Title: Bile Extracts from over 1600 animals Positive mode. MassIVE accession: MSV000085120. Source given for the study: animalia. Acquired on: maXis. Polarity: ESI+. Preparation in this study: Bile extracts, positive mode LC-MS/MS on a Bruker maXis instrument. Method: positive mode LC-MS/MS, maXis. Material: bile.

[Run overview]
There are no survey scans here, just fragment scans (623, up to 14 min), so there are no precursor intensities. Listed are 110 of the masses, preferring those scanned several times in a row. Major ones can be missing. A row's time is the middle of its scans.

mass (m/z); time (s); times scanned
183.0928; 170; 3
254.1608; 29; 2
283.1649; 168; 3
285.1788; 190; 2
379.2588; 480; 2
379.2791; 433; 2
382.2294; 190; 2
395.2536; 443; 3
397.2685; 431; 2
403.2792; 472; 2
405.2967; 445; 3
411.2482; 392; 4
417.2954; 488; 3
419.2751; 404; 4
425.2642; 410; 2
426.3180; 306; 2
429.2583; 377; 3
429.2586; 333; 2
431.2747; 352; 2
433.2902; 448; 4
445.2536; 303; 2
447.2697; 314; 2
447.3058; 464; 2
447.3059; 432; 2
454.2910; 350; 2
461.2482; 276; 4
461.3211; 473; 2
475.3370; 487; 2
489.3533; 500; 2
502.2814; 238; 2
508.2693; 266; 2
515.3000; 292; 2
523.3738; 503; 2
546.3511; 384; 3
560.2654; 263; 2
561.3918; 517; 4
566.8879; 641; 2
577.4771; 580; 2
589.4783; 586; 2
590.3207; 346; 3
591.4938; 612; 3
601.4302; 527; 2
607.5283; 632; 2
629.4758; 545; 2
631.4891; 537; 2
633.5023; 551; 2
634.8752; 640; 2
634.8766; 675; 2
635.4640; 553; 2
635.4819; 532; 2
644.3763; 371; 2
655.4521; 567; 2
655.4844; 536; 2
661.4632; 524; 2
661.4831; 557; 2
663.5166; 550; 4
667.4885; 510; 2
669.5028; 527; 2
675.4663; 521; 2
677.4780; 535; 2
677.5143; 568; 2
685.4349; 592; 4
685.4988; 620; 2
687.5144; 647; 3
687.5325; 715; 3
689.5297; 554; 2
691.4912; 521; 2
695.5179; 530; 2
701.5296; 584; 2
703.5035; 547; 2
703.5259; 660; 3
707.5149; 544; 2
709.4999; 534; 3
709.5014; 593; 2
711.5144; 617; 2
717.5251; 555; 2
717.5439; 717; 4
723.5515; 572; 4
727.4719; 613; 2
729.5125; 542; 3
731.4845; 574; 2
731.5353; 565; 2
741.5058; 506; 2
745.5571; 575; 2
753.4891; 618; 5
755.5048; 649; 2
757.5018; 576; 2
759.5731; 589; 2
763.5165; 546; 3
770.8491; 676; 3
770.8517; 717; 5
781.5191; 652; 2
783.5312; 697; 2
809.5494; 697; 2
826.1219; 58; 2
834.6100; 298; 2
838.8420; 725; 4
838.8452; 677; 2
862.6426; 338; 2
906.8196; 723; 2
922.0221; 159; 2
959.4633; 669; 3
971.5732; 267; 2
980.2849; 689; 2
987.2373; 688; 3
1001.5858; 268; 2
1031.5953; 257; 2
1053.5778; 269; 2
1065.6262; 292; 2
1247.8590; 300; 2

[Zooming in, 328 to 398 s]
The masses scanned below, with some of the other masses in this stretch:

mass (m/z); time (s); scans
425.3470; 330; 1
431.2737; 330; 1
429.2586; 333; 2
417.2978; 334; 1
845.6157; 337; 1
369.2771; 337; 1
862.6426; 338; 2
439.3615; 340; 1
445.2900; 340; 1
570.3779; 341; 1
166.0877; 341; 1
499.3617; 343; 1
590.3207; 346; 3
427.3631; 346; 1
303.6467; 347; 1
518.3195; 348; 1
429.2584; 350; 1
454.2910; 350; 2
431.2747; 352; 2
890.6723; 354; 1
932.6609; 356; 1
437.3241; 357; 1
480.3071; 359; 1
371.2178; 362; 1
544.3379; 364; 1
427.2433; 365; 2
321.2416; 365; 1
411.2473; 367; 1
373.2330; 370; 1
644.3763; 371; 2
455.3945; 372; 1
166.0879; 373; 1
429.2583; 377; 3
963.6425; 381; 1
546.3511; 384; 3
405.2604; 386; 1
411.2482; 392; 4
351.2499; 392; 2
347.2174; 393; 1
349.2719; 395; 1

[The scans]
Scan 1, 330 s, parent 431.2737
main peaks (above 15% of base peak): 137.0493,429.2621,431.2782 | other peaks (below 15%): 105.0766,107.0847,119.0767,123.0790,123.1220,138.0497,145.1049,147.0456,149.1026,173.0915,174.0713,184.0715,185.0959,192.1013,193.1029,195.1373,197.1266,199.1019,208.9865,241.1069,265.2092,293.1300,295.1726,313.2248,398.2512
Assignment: Tentative composition C24H40NaO5+. A better scan would help confirm this.

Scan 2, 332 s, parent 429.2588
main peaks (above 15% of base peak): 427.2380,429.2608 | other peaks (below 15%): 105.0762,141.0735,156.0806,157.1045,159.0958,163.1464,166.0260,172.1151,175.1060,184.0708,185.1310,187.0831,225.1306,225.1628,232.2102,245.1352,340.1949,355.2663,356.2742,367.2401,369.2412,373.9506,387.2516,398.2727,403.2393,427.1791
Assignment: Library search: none. Formula: undetermined. Losses from the precursor: C2H2O to 387.2516, C2H4O2 to 369.2412.

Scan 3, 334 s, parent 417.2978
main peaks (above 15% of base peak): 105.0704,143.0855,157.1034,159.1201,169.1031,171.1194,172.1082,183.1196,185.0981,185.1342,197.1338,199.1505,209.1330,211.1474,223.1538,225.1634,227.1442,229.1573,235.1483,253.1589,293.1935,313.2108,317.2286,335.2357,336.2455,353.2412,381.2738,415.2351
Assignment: Tentative composition C26H41O4+.
Peak assignments: 335.2357 C24H31O+; 317.2286 C24H29+; 229.1573 C16H21O+ (loss of C10H20O3); 227.1442 C16H19O+ (loss of C10H22O3); 225.1634 C17H21+ (loss of C9H20O4); 211.1474 C16H19+; 209.1330 C16H17+; 199.1505 C15H19+; 197.1338 C15H17+; 185.1342 C14H17+; 185.0981 C13H13O+; 183.1196 C14H15+; 169.1031 C13H13+; 157.1034 C12H13+; 143.0855 C11H11+; 105.0704 C8H9+

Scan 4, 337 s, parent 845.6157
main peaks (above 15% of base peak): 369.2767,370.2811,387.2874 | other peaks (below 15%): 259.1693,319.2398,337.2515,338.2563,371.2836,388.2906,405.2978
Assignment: The ion is C50H85O10+. Likely class: Steroids and steroid derivatives.
Peak assignments: 387.2874 C25H39O3+; 369.2767 C25H37O2+; 337.2515 C24H33O+

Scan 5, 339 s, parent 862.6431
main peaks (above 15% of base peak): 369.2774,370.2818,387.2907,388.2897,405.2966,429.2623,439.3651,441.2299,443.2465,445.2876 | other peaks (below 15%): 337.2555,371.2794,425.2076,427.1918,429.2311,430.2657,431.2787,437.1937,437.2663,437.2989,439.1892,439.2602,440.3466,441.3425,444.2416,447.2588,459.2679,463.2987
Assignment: Tentative composition C50H88NO10+. This ion alone may not settle the call.
Peak assignments: 463.2987 C34H39O+; 459.2679 C34H35O+; 445.2876 C34H37+; 444.2416 C25H34NO6+; 443.2465 C26H35O6+; 441.2299 C26H33O6+; 437.2663 C28H37O4+; 427.1918 C28H27O4+; 405.2966 C25H41O4+; 388.2897 C24H38NO3+; 387.2907 C25H39O3+; 369.2774 C25H37O2+

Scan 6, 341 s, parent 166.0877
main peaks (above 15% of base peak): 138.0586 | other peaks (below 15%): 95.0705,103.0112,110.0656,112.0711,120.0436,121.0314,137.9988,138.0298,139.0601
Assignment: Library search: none. Tentative formulas, best first: C6H16NO2S+, score 0.10.

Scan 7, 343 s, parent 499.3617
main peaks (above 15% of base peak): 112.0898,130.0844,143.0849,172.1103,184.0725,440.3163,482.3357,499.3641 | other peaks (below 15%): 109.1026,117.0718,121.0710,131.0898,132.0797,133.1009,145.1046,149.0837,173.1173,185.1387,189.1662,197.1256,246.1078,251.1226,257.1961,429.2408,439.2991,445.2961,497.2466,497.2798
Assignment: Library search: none. Formula: undetermined. Losses from the precursor: NH3 to 482.3357. Small ions: 109.1026 C8H13+.

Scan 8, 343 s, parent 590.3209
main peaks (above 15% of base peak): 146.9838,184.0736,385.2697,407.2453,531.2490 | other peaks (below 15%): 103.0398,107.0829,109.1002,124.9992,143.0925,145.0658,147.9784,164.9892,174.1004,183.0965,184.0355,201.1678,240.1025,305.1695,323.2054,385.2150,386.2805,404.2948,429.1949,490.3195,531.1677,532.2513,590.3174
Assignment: A weak lead: LPC 22:6, C30H50NO7P, [M+Na]+. A better scan would help confirm this.
Peak assignments: 590.3174 precursor; 531.2490 C27H41NaO7P+ (loss of C3H9N); 145.0658 C10H9O+; 103.0398 C4H7O3+

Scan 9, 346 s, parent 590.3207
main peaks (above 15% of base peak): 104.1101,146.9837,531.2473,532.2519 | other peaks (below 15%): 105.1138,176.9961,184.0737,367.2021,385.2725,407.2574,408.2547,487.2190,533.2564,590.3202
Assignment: A weak lead: LPC 22:6, C30H50NO7P, [M+Na]+.
Peak assignments: 590.3202 precursor; 531.2473 C27H41NaO7P+ (loss of C3H9N)

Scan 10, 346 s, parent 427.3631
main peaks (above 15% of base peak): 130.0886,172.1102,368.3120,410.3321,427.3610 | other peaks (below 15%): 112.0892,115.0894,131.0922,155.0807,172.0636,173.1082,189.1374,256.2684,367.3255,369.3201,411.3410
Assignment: Likely CCCCCCCCCCCCCCCC(=O)NC(CCCN=C(N)N)C(=O)OC or a close isomer (C23H46N4O3, [M+H]+). Likely class: Carboxylic acids and derivatives.
Peak assignments: 427.3610 precursor; 369.3201 C20H41N4O2+ (loss of C3H6O); 173.1082 C11H13N2+; 155.0807 C7H11N2O2+

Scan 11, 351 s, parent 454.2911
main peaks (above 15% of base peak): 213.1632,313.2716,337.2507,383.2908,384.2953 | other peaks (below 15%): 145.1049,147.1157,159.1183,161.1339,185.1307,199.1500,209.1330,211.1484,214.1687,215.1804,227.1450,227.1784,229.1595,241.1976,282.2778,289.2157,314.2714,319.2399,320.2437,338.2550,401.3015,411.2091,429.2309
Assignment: [M+H]+ of LPE 16:0, C21H44NO7P (rule-based lipid annotation).
Peak assignments: 383.2908 C19H44O5P+ (loss of C2HNO2); 337.2507 C17H38O4P+ (loss of C4H7NO3); 319.2399 C17H36O3P+ (loss of C4H9NO4); 314.2714 C18H36NO3+ (loss of C3H9O4P); 313.2716 C19H37O3+ (loss of C2H8NO4P); 289.2157 C19H29O2+; 282.2778 C18H36NO+ (loss of C3H9O6P); 241.1976 C18H25+; 229.1595 C16H21O+; 227.1784 C17H23+; 227.1450 C16H19O+; 215.1804 C16H23+; 213.1632 C16H21+; 199.1500 C15H19+; 161.1339 C12H17+; 159.1183 C12H15+; 147.1157 C11H15+

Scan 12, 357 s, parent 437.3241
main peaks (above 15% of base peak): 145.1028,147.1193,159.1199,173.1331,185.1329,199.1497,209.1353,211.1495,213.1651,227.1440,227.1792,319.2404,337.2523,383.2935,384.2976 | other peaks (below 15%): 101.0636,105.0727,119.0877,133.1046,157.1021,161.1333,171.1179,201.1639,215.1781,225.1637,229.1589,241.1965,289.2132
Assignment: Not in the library, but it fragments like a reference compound (COC(=O)CCC(C)C1CC(O)C2C3C(O)CC4CC(O)CCC4(C)C3CCC12C) offset by +14.0157 = +CH2. 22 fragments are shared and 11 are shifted. Likely C26H44O5, observed as [M+H]+. Likely change: one more CH2 (methylated form or homolog). Treat the relationship as a lead only.
Peak assignments: 383.2935 C26H39O2+ (loss of 3 H2O); 337.2523 C24H33O+; 319.2404 C24H31+; 229.1589 C16H21O+; 227.1792 C17H23+; 227.1440 C16H19O+; 225.1637 C17H21+; 215.1781 C16H23+; 213.1651 C16H21+; 211.1495 C16H19+; 201.1639 C15H21+; 199.1497 C15H19+; 185.1329 C14H17+; 173.1331 C13H17+; 171.1179 C13H15+; 161.1333 C12H17+; 157.1021 C12H13+; 145.1028 C11H13+; 119.0877 C9H11+

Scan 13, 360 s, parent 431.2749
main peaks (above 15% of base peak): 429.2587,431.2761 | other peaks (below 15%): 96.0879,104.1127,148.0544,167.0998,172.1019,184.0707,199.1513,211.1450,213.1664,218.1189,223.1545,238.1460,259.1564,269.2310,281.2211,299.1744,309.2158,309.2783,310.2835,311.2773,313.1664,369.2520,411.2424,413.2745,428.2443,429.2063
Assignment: Tentative composition C24H40NaO5+. A better scan would help confirm this.

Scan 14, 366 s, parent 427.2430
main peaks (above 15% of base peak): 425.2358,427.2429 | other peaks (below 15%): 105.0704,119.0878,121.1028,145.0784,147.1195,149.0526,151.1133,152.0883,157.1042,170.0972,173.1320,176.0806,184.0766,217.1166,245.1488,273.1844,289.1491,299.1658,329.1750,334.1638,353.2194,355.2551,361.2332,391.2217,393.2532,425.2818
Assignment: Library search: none. Formula: undetermined. Losses from the precursor: 2 H2O to 391.2217. Small ions: 121.1028 C9H13+.

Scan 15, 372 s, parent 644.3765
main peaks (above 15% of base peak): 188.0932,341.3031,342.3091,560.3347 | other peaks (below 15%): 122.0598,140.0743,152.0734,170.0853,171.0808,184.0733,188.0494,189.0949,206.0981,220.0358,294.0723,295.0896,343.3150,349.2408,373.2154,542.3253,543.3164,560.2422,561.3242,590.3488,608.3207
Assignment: C29H59NO12P+; most likely C29H58NO12P as [M+H]+. No structure assigned. Likely class: Glycerophospholipids.
Peak assignments: 560.3347 C28H51NO8P+; 542.3253 C28H49NO7P+; 341.3031 C21H41O3+; 220.0358 C7H11NO5P+; 206.0981 C15H12N+; 188.0932 C8H14NO4+; 184.0733 C5H15NO4P+; 122.0598 C7H8NO+
Candidates for C29H58NO12P [M+H]+, with the chance of each: CCCCCCCCCCCCCCCCCC(=O)OCC(O)COP(=O)(O)OCCNCC1(O)OCC(O)C(O)C1O, p=0.32; CCCCCCCCCCCCCCCCCC(=O)OC(CO)COP(=O)(O)OCCNCC1(O)OCC(O)C(O)C1O, p=0.17; something else, p=0.51

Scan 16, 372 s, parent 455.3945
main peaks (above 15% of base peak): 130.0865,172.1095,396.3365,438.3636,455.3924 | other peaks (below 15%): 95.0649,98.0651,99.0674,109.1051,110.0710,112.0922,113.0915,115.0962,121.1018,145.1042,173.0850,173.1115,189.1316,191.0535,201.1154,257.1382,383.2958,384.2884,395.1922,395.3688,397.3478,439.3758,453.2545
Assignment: C25H51N4O3+; most likely C25H50N4O3 as [M+H]+. No structure assigned. A better scan would help confirm this.
Peak assignments: 455.3924 precursor; 397.3478 C23H45N2O3+ (loss of C2H6N2); 395.3688 C24H47N2O2+ (loss of CH4N2O); 172.1095 C7H14N3O2+; 130.0865 C6H12NO2+; 121.1018 C9H13+; 110.0710 C5H8N3+
Candidates for C25H50N4O3 [M+H]+, with the chance of each: CCCCCCCCCCCCCCCCCC(=O)NC(CCCN=C(N)N)C(=O)OC, p=0.33; 4-(diaminomethylideneamino)-2-(icosanoylamino)butanoic acid, CCCCCCCCCCCCCCCCCCCC(=O)NC(CCN=C(N)N)C(=O)O, p=0.08; something else, p=0.59

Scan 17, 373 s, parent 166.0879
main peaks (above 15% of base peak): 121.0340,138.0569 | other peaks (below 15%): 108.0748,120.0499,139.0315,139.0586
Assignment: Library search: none. Tentative formulas, best first: C6H16NO2S+, score 0.25; C9H12NO2+, score 0.10. Losses from the precursor: C2H4 to 138.0569.

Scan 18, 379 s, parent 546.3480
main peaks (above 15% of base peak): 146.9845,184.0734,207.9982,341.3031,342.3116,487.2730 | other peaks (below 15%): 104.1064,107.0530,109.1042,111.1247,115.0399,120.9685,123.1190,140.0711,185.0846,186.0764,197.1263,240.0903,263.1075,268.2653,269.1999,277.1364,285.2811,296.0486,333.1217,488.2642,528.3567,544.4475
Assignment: A weak lead: LPC 18:0, C26H54NO7P, [M+Na]+. A better scan would help confirm this.
Peak assignments: 341.3031 C21H41O3+; 285.2811 C18H37O2+; 268.2653 C17H34NO+; 207.9982 C3H8NNaO6P+; 146.9845 C4H4O4P+; 140.0711 C7H10NO2+; 123.1190 C9H15+; 120.9685 C2H2O4P+; 115.0399 C5H7O3+; 104.1064 C5H14NO+

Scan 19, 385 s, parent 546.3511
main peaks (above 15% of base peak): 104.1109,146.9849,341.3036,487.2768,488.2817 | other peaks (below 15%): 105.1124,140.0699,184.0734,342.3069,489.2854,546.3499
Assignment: LPC 18:0, C26H54NO7P, [M+Na]+ (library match). Class: lysophosphatidylcholine.
Peak assignments: 546.3499 precursor; 487.2768 C23H45NaO7P+ (loss of C3H9N); 341.3036 C21H41O3+; 146.9849 C4H4O4P+

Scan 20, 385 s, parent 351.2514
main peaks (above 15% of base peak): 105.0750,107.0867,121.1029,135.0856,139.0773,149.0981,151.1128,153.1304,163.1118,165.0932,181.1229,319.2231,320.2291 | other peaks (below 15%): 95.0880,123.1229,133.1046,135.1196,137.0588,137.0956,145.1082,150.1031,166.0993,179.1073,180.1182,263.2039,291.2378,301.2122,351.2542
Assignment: Tentative composition C21H35O4+. This ion alone may not settle the call.
Peak assignments: 351.2542 precursor; 263.2039 C17H27O2+ (loss of C4H8O2); 181.1229 C11H17O2+ (loss of C10H18O2); 179.1073 C11H15O2+ (loss of C10H20O2); 165.0932 C10H13O2+ (loss of C11H22O2); 163.1118 C11H15O+ (loss of C10H20O3); 151.1128 C10H15O+; 149.0981 C10H13O+; 139.0773 C8H11O2+; 137.0956 C9H13O+; 137.0588 C8H9O2+; 121.1029 C9H13+; 107.0867 C8H11+

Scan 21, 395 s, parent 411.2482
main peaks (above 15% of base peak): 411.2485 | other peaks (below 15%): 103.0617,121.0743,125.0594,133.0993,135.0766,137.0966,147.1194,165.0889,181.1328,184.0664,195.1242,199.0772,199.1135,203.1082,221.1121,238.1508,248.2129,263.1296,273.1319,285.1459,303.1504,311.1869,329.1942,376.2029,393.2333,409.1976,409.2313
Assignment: Tentative composition C19H40O7P+. A better scan would help confirm this.

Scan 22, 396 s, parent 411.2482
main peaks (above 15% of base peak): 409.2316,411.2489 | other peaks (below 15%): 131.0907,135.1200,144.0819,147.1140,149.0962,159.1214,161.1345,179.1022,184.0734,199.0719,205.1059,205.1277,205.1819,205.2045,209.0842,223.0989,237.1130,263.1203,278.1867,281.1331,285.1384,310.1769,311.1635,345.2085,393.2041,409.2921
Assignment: Tentative composition C19H40O7P+. A better scan would help confirm this.

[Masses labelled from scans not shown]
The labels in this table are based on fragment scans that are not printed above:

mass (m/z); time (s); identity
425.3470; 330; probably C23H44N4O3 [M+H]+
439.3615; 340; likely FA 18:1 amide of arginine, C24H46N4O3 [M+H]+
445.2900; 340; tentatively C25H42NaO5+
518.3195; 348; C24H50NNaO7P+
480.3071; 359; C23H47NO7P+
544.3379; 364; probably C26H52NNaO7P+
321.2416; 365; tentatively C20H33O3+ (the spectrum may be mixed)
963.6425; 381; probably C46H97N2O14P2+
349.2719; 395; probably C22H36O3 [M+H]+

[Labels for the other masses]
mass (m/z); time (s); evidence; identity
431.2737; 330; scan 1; tentatively C24H40NaO5+
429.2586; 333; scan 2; not assigned
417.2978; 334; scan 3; tentatively C26H41O4+
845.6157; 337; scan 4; C50H85O10+
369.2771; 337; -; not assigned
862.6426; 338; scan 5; tentatively C50H88NO10+
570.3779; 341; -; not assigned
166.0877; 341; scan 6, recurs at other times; not assigned (perhaps background, or a peak's tail)
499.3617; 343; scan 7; not assigned
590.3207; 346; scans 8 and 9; tentatively LPC 22:6, C30H50NO7P [M+Na]+
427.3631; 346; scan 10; likely CCCCCCCCCCCCCCCC(=O)NC(CCCN=C(N)N)C(=O)OC or an isomer, C23H46N4O3 [M+H]+
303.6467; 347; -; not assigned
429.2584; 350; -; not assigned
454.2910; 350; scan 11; LPE 16:0, C21H44NO7P [M+H]+
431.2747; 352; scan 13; tentatively C24H40NaO5+
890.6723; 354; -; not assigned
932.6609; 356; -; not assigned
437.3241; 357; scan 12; probably C26H44O5 [M+H]+
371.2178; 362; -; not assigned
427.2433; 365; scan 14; not assigned
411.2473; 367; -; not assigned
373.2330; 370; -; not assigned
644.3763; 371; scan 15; probably C29H58NO12P [M+H]+
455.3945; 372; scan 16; probably C25H50N4O3 [M+H]+
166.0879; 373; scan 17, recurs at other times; not assigned (perhaps background, or a peak's tail)
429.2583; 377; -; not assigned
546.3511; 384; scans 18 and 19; putatively LPC 18:0, C26H54NO7P [M+Na]+
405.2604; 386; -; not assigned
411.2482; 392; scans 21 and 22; tentatively C19H40O7P+
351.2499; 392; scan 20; tentatively C21H35O4+
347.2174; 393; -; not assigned